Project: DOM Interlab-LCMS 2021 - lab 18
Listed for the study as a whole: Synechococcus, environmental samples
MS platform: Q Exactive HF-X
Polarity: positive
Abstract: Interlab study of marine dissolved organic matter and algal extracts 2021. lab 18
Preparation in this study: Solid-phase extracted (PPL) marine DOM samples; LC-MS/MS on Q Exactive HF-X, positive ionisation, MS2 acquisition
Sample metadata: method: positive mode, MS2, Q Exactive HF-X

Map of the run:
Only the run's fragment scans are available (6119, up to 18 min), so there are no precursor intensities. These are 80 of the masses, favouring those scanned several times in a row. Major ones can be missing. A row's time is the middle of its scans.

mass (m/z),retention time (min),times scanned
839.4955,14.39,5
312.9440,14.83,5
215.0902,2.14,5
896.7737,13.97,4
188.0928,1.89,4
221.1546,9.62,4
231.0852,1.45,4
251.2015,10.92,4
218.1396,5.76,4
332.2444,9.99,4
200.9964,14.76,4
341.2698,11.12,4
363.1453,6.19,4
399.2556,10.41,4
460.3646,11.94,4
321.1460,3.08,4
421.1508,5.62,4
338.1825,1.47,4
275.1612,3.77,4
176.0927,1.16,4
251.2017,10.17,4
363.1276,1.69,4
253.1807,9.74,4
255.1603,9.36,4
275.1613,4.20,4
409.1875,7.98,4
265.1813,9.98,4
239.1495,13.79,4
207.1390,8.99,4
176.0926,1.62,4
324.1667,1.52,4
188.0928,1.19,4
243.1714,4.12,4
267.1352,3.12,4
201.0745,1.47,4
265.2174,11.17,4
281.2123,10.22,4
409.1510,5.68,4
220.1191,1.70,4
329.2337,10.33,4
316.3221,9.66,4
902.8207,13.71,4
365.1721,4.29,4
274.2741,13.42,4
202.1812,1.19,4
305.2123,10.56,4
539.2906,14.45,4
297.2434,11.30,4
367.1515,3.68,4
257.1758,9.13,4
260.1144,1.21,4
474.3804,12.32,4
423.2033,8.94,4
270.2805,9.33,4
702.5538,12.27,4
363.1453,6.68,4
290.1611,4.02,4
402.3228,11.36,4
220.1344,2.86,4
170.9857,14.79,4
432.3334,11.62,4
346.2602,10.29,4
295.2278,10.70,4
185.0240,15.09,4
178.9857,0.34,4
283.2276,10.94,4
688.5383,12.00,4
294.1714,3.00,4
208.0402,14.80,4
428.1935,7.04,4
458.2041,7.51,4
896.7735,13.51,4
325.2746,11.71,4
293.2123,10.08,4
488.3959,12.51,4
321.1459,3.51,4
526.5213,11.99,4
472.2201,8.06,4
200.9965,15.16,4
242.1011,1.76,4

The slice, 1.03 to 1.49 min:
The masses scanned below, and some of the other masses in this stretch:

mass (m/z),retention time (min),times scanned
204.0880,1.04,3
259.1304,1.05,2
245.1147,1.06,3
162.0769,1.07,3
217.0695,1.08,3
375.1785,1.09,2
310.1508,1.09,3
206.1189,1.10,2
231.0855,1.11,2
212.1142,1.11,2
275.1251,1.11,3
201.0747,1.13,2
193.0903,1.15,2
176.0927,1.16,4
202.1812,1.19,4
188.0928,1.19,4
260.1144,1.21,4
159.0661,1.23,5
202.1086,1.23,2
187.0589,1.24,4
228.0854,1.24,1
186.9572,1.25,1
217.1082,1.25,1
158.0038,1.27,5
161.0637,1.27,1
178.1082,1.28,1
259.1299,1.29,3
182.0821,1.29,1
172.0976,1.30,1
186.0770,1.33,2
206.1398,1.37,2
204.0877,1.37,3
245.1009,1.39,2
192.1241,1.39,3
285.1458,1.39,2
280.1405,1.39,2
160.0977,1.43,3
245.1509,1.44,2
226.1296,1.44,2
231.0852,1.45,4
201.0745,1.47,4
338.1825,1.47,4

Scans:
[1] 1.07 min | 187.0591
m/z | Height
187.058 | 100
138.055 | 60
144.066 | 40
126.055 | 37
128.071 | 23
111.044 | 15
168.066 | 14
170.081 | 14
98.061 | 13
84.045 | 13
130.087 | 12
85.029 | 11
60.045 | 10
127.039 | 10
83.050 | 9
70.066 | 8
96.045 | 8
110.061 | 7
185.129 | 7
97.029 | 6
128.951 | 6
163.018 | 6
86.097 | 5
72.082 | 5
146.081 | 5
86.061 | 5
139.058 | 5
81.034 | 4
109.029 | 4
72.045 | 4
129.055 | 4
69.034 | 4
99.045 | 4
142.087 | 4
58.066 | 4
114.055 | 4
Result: By mass alone: 114.055 C5H8NO2+, 111.044 C6H7O2+, 110.061 C6H8NO+, 109.029 C6H5O2+, 99.045 C5H7O2+, 97.029 C5H5O2+, 96.045 C5H6NO+, 85.029 C4H5O2+, 84.045 C4H6NO+, 83.050 C5H7O+, 81.034 C5H5O+, 69.034 C4H5O+. Commonly read as 84.045 (glutamate or glutamine fragment), though other structures fit.

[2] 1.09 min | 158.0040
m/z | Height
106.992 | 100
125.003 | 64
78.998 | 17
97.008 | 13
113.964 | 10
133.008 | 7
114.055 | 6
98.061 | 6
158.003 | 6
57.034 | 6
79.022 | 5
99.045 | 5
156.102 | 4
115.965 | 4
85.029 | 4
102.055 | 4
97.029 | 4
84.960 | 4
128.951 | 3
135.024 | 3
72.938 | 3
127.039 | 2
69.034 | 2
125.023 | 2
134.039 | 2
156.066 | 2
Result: Not annotated.

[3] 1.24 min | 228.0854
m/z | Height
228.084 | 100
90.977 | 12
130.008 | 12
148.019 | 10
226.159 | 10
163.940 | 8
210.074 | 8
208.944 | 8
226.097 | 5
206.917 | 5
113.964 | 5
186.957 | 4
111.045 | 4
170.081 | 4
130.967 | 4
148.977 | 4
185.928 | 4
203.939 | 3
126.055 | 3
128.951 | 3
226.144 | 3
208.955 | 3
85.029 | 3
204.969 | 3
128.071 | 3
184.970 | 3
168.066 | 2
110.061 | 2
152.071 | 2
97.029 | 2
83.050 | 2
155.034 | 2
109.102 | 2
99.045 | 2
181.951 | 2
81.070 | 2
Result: The ion is C8H15NNaO5+. Another ion of the same compound would help confirm this.

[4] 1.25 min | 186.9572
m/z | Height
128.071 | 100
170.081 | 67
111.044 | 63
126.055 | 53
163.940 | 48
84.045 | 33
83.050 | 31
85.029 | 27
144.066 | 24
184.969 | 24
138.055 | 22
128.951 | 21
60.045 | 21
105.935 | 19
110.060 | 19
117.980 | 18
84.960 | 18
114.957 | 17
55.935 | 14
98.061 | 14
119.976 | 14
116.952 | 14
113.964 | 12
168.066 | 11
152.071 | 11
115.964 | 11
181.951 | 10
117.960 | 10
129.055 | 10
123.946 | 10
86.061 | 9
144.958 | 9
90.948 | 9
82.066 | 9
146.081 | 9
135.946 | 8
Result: Reads as inorganic or metal-containing ion. A better scan would help confirm this. (p = 0.78)

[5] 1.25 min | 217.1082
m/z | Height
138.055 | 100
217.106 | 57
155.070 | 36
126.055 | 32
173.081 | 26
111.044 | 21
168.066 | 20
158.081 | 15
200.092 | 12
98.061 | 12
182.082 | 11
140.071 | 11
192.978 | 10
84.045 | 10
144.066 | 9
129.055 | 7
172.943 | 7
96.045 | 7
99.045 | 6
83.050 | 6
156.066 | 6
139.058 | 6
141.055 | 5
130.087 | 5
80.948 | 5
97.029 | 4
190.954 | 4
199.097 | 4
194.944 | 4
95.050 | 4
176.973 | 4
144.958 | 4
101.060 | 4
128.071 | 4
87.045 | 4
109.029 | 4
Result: The ion is C10H17O5+.

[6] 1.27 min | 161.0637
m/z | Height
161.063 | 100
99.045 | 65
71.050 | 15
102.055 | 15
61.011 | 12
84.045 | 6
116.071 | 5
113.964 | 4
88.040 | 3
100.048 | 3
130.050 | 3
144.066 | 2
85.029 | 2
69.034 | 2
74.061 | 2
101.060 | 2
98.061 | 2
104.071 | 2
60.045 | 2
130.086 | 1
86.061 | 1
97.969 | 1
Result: Best ion formula, uncertain: C7H13O2S+. (p = 0.75).
Fragment ions: m/z 61.011 C2H5S+ loss of C5H8O2; m/z 71.050 C4H7O+ loss of C3H6OS; m/z 99.045 C5H7O2+ loss of C2H6S; m/z 161.063 precursor

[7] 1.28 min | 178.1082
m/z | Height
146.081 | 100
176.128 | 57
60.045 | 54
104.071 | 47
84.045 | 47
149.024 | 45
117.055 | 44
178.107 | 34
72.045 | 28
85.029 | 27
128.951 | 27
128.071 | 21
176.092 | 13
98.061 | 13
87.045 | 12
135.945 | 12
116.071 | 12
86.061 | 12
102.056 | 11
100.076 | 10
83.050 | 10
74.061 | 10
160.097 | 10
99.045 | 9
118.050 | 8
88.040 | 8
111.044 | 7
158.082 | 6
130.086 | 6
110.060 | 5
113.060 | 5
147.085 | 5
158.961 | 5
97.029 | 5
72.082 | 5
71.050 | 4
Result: C7H16NO4+; most likely C7H15NO4 as [M+H]+. No structure assigned. (p = 0.96). Class: Organooxygen compounds.
Fragment ions: m/z 60.045 C2H6NO+ loss of C5H10O3; m/z 71.050 C4H7O+ loss of C3H9NO3; m/z 72.045 C3H6NO+ loss of C4H10O3; m/z 72.082 C4H10N+ loss of C3H6O4; m/z 74.061 C3H8NO+ loss of C4H8O3; m/z 83.050 C5H7O+; m/z 84.045 C4H6NO+; m/z 85.029 C4H5O2+; m/z 86.061 C4H8NO+ loss of C3H8O3; m/z 87.045 C4H7O2+ loss of C3H9NO2; m/z 88.040 C3H6NO2+ loss of C4H10O2; m/z 97.029 C5H5O2+; m/z 98.061 C5H8NO+; m/z 99.045 C5H7O2+; m/z 100.076 C5H10NO+ loss of C2H6O3; m/z 102.056 C4H8NO2+ loss of C3H8O2; m/z 104.071 C4H10NO2+ loss of C3H6O2; m/z 110.060 C6H8NO+; m/z 111.044 C6H7O2+; m/z 113.060 C6H9O2+; m/z 116.071 C5H10NO2+ loss of C2H6O2; m/z 117.055 C5H9O3+ loss of C2H7NO; m/z 118.050 C4H8NO3+ loss of C3H8O; m/z 128.071 C6H10NO2+; m/z 130.086 C6H12NO2+ loss of CH4O2; m/z 146.081 C6H12NO3+ loss of CH4O; m/z 160.097 C7H14NO3+ loss of H2O; m/z 178.107 precursor

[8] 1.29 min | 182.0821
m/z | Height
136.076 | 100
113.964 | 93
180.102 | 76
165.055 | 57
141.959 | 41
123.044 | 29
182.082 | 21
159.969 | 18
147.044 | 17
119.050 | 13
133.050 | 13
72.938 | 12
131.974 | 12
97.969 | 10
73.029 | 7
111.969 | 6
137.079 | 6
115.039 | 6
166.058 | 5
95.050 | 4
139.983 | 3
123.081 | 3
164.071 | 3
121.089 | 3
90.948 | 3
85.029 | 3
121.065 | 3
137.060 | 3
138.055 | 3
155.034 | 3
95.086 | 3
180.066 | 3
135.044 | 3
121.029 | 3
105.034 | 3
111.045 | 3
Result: [M+H]+ of C9H11NO3; a weak lead is Tyrosine, NC(Cc1ccc(O)cc1)C(=O)O or something close to it.

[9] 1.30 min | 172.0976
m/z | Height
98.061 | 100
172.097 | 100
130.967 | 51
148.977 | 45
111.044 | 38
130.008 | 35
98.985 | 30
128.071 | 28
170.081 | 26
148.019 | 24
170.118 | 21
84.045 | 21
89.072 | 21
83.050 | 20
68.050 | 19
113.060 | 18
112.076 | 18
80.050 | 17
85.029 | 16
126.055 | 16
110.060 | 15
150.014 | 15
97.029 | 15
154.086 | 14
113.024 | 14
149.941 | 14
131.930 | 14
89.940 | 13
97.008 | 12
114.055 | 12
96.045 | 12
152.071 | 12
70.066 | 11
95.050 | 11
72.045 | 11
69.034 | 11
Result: C8H14NO3+; most likely C8H13NO3 as [M+H]+. No structure assigned. (p = 0.81).
Fragment ions: m/z 68.050 C4H6N+ loss of C4H8O3; m/z 69.034 C4H5O+ loss of C4H9NO2; m/z 70.066 C4H8N+ loss of C4H6O3; m/z 72.045 C3H6NO+ loss of C5H8O2; m/z 80.050 C5H6N+ loss of C3H8O3; m/z 83.050 C5H7O+ loss of C3H7NO2; m/z 84.045 C4H6NO+ loss of C4H8O2; m/z 85.029 C4H5O2+ loss of C4H9NO; m/z 95.050 C6H7O+ loss of C2H7NO2; m/z 96.045 C5H6NO+ loss of C3H8O2; m/z 97.029 C5H5O2+ loss of C3H9NO; m/z 98.061 C5H8NO+ loss of C3H6O2; m/z 110.060 C6H8NO+ loss of C2H6O2; m/z 111.044 C6H7O2+ loss of C2H7NO; m/z 112.076 C6H10NO+ loss of C2H4O2; m/z 113.024 C5H5O3+ loss of C3H9N; m/z 113.060 C6H9O2+ loss of C2H5NO; m/z 114.055 C5H8NO2+ loss of C3H6O; m/z 126.055 C6H8NO2+ loss of C2H6O; m/z 128.071 C6H10NO2+ loss of C2H4O; m/z 154.086 C8H12NO2+ loss of H2O; m/z 172.097 precursor

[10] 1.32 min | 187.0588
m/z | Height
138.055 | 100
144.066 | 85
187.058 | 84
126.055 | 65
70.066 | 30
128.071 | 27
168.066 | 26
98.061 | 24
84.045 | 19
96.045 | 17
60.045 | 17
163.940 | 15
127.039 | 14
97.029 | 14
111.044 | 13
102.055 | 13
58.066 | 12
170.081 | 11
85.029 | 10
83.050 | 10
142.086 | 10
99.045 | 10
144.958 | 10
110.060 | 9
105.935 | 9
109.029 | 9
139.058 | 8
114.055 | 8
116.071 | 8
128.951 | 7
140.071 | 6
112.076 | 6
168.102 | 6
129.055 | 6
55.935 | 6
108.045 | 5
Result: By mass alone: 114.055 C5H8NO2+, 111.044 C6H7O2+, 110.060 C6H8NO+, 109.029 C6H5O2+, 99.045 C5H7O2+, 97.029 C5H5O2+, 96.045 C5H6NO+, 85.029 C4H5O2+, 84.045 C4H6NO+, 83.050 C5H7O+. Commonly read as 84.045 (glutamate or glutamine fragment), though other structures fit.

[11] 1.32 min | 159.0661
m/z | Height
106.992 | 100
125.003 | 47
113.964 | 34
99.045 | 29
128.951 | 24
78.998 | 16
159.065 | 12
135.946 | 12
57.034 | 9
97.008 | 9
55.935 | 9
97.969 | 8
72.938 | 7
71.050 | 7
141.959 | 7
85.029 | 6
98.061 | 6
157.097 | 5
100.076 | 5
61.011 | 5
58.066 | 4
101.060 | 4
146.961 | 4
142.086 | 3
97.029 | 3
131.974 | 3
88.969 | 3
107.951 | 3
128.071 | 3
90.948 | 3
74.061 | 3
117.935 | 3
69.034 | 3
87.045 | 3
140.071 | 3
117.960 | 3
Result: Best ion formula, uncertain: C7H11O4+. Another ion of the same compound would help confirm this. Much of the strong signal is not assigned to this ion.

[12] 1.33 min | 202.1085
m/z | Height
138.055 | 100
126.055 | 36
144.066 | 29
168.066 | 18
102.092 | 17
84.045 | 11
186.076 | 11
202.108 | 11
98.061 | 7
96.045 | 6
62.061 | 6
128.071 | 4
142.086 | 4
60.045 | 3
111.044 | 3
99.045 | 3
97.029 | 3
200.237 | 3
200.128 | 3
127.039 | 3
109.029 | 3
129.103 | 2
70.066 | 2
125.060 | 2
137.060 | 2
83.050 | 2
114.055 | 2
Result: Best ion formula, uncertain: C9H16NO4+. (p = 0.82).
Fragment ions: m/z 62.061 C2H8NO+ loss of C7H8O3; m/z 84.045 C4H6NO+ loss of C5H10O3; m/z 96.045 C5H6NO+ loss of C4H10O3; m/z 98.061 C5H8NO+ loss of C4H8O3; m/z 102.092 C5H12NO+ loss of C4H4O3; m/z 126.055 C6H8NO2+ loss of C3H8O2; m/z 128.071 C6H10NO2+ loss of C3H6O2; m/z 138.055 C7H8NO2+; m/z 144.066 C6H10NO3+ loss of C3H6O; m/z 168.066 C8H10NO3+; m/z 186.076 C8H12NO4+ loss of CH4; m/z 202.108 precursor

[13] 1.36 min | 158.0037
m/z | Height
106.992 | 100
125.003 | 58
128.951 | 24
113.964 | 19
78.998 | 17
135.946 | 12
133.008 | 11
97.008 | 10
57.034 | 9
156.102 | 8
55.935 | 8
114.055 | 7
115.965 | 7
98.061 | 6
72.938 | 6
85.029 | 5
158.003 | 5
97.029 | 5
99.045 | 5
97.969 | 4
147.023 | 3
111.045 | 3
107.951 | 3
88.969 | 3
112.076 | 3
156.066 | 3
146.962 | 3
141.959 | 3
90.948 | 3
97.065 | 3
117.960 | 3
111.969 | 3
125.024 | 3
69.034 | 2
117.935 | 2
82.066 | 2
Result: By mass alone: 85.029 C4H5O2+.

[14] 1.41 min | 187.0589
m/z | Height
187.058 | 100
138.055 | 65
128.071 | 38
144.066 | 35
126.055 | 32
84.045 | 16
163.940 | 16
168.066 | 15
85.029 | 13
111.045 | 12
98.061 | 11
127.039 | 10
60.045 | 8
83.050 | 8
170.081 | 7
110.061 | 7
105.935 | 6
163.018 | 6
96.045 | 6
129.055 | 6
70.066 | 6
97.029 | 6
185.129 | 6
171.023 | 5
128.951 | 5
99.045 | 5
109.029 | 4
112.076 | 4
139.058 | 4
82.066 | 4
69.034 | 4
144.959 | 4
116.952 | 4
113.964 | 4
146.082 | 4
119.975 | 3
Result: Best ion formula, uncertain: C6H12NaO5+. A better scan would help confirm this. Much of the strong signal is not assigned to this ion.

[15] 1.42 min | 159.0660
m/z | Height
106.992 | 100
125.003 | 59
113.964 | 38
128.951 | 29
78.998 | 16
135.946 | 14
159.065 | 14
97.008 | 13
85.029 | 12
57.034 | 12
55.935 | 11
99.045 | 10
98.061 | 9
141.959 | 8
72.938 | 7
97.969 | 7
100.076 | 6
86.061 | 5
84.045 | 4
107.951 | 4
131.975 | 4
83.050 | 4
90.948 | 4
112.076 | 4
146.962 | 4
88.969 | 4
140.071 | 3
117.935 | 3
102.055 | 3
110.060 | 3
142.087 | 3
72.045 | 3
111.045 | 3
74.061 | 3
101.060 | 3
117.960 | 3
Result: Best ion formula, uncertain: C7H11O4+. Another ion of the same compound would help confirm this. Much of the strong signal is not assigned to this ion.

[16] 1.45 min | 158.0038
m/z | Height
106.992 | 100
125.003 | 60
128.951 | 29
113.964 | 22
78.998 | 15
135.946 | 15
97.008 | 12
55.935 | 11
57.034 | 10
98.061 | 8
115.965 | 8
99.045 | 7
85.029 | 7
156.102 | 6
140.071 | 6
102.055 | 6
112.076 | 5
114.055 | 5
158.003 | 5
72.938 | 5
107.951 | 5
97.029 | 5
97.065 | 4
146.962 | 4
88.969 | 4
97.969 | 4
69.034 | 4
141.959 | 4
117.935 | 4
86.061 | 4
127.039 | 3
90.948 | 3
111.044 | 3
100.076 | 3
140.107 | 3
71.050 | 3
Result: By mass alone: 85.029 C4H5O2+.

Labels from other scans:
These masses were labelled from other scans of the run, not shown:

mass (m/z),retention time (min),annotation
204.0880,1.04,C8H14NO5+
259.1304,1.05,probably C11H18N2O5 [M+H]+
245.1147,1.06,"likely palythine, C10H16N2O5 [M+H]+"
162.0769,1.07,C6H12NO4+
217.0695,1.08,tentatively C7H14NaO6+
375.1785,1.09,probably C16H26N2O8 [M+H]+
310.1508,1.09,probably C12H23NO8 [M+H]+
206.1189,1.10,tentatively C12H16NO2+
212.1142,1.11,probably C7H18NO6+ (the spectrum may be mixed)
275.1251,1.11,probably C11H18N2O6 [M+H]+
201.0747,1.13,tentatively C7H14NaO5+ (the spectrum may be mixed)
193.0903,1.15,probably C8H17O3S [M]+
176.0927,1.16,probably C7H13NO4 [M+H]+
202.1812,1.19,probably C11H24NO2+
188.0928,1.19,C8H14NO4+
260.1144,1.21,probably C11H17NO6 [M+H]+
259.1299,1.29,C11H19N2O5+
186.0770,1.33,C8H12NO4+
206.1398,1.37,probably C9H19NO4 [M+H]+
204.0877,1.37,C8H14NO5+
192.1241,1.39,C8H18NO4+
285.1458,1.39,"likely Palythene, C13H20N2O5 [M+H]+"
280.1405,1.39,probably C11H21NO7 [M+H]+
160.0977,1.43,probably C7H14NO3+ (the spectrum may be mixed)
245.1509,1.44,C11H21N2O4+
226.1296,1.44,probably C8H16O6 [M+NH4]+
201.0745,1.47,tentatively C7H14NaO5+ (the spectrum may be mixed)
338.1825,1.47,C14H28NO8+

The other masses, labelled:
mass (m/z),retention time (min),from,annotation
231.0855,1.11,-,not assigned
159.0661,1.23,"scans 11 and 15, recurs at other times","tentatively C7H11O4+ (the spectrum may be mixed) (perhaps background, or a peak's tail)"
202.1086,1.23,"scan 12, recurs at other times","tentatively C9H16NO4+ (perhaps background, or a peak's tail)"
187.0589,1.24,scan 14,tentatively C6H12NaO5+ (the spectrum may be mixed)
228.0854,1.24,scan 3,probably C8H15NNaO5+
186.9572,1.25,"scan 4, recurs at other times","probably an inorganic or metal-containing ion (perhaps background, or a peak's tail)"
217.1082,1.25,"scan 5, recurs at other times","probably C10H17O5+ (perhaps background, or a peak's tail)"
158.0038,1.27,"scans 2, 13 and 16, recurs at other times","not assigned (perhaps background, or a peak's tail)"
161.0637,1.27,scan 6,tentatively C7H13O2S+
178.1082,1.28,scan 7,probably C7H15NO4 [M+H]+
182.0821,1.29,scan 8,"tentatively Tyrosine or an isomer, C9H11NO3 [M+H]+"
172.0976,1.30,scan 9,probably C8H13NO3 [M+H]+
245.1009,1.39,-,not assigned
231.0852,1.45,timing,probably [M+Na]+ of the molecule that gives 226.1296 (C8H16O6)

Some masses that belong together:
- At 1.44 min, 2 masses probably come from one molecule, C8H16O6: 226.1296 [M+NH4]+ and 231.0852 [M+Na]+.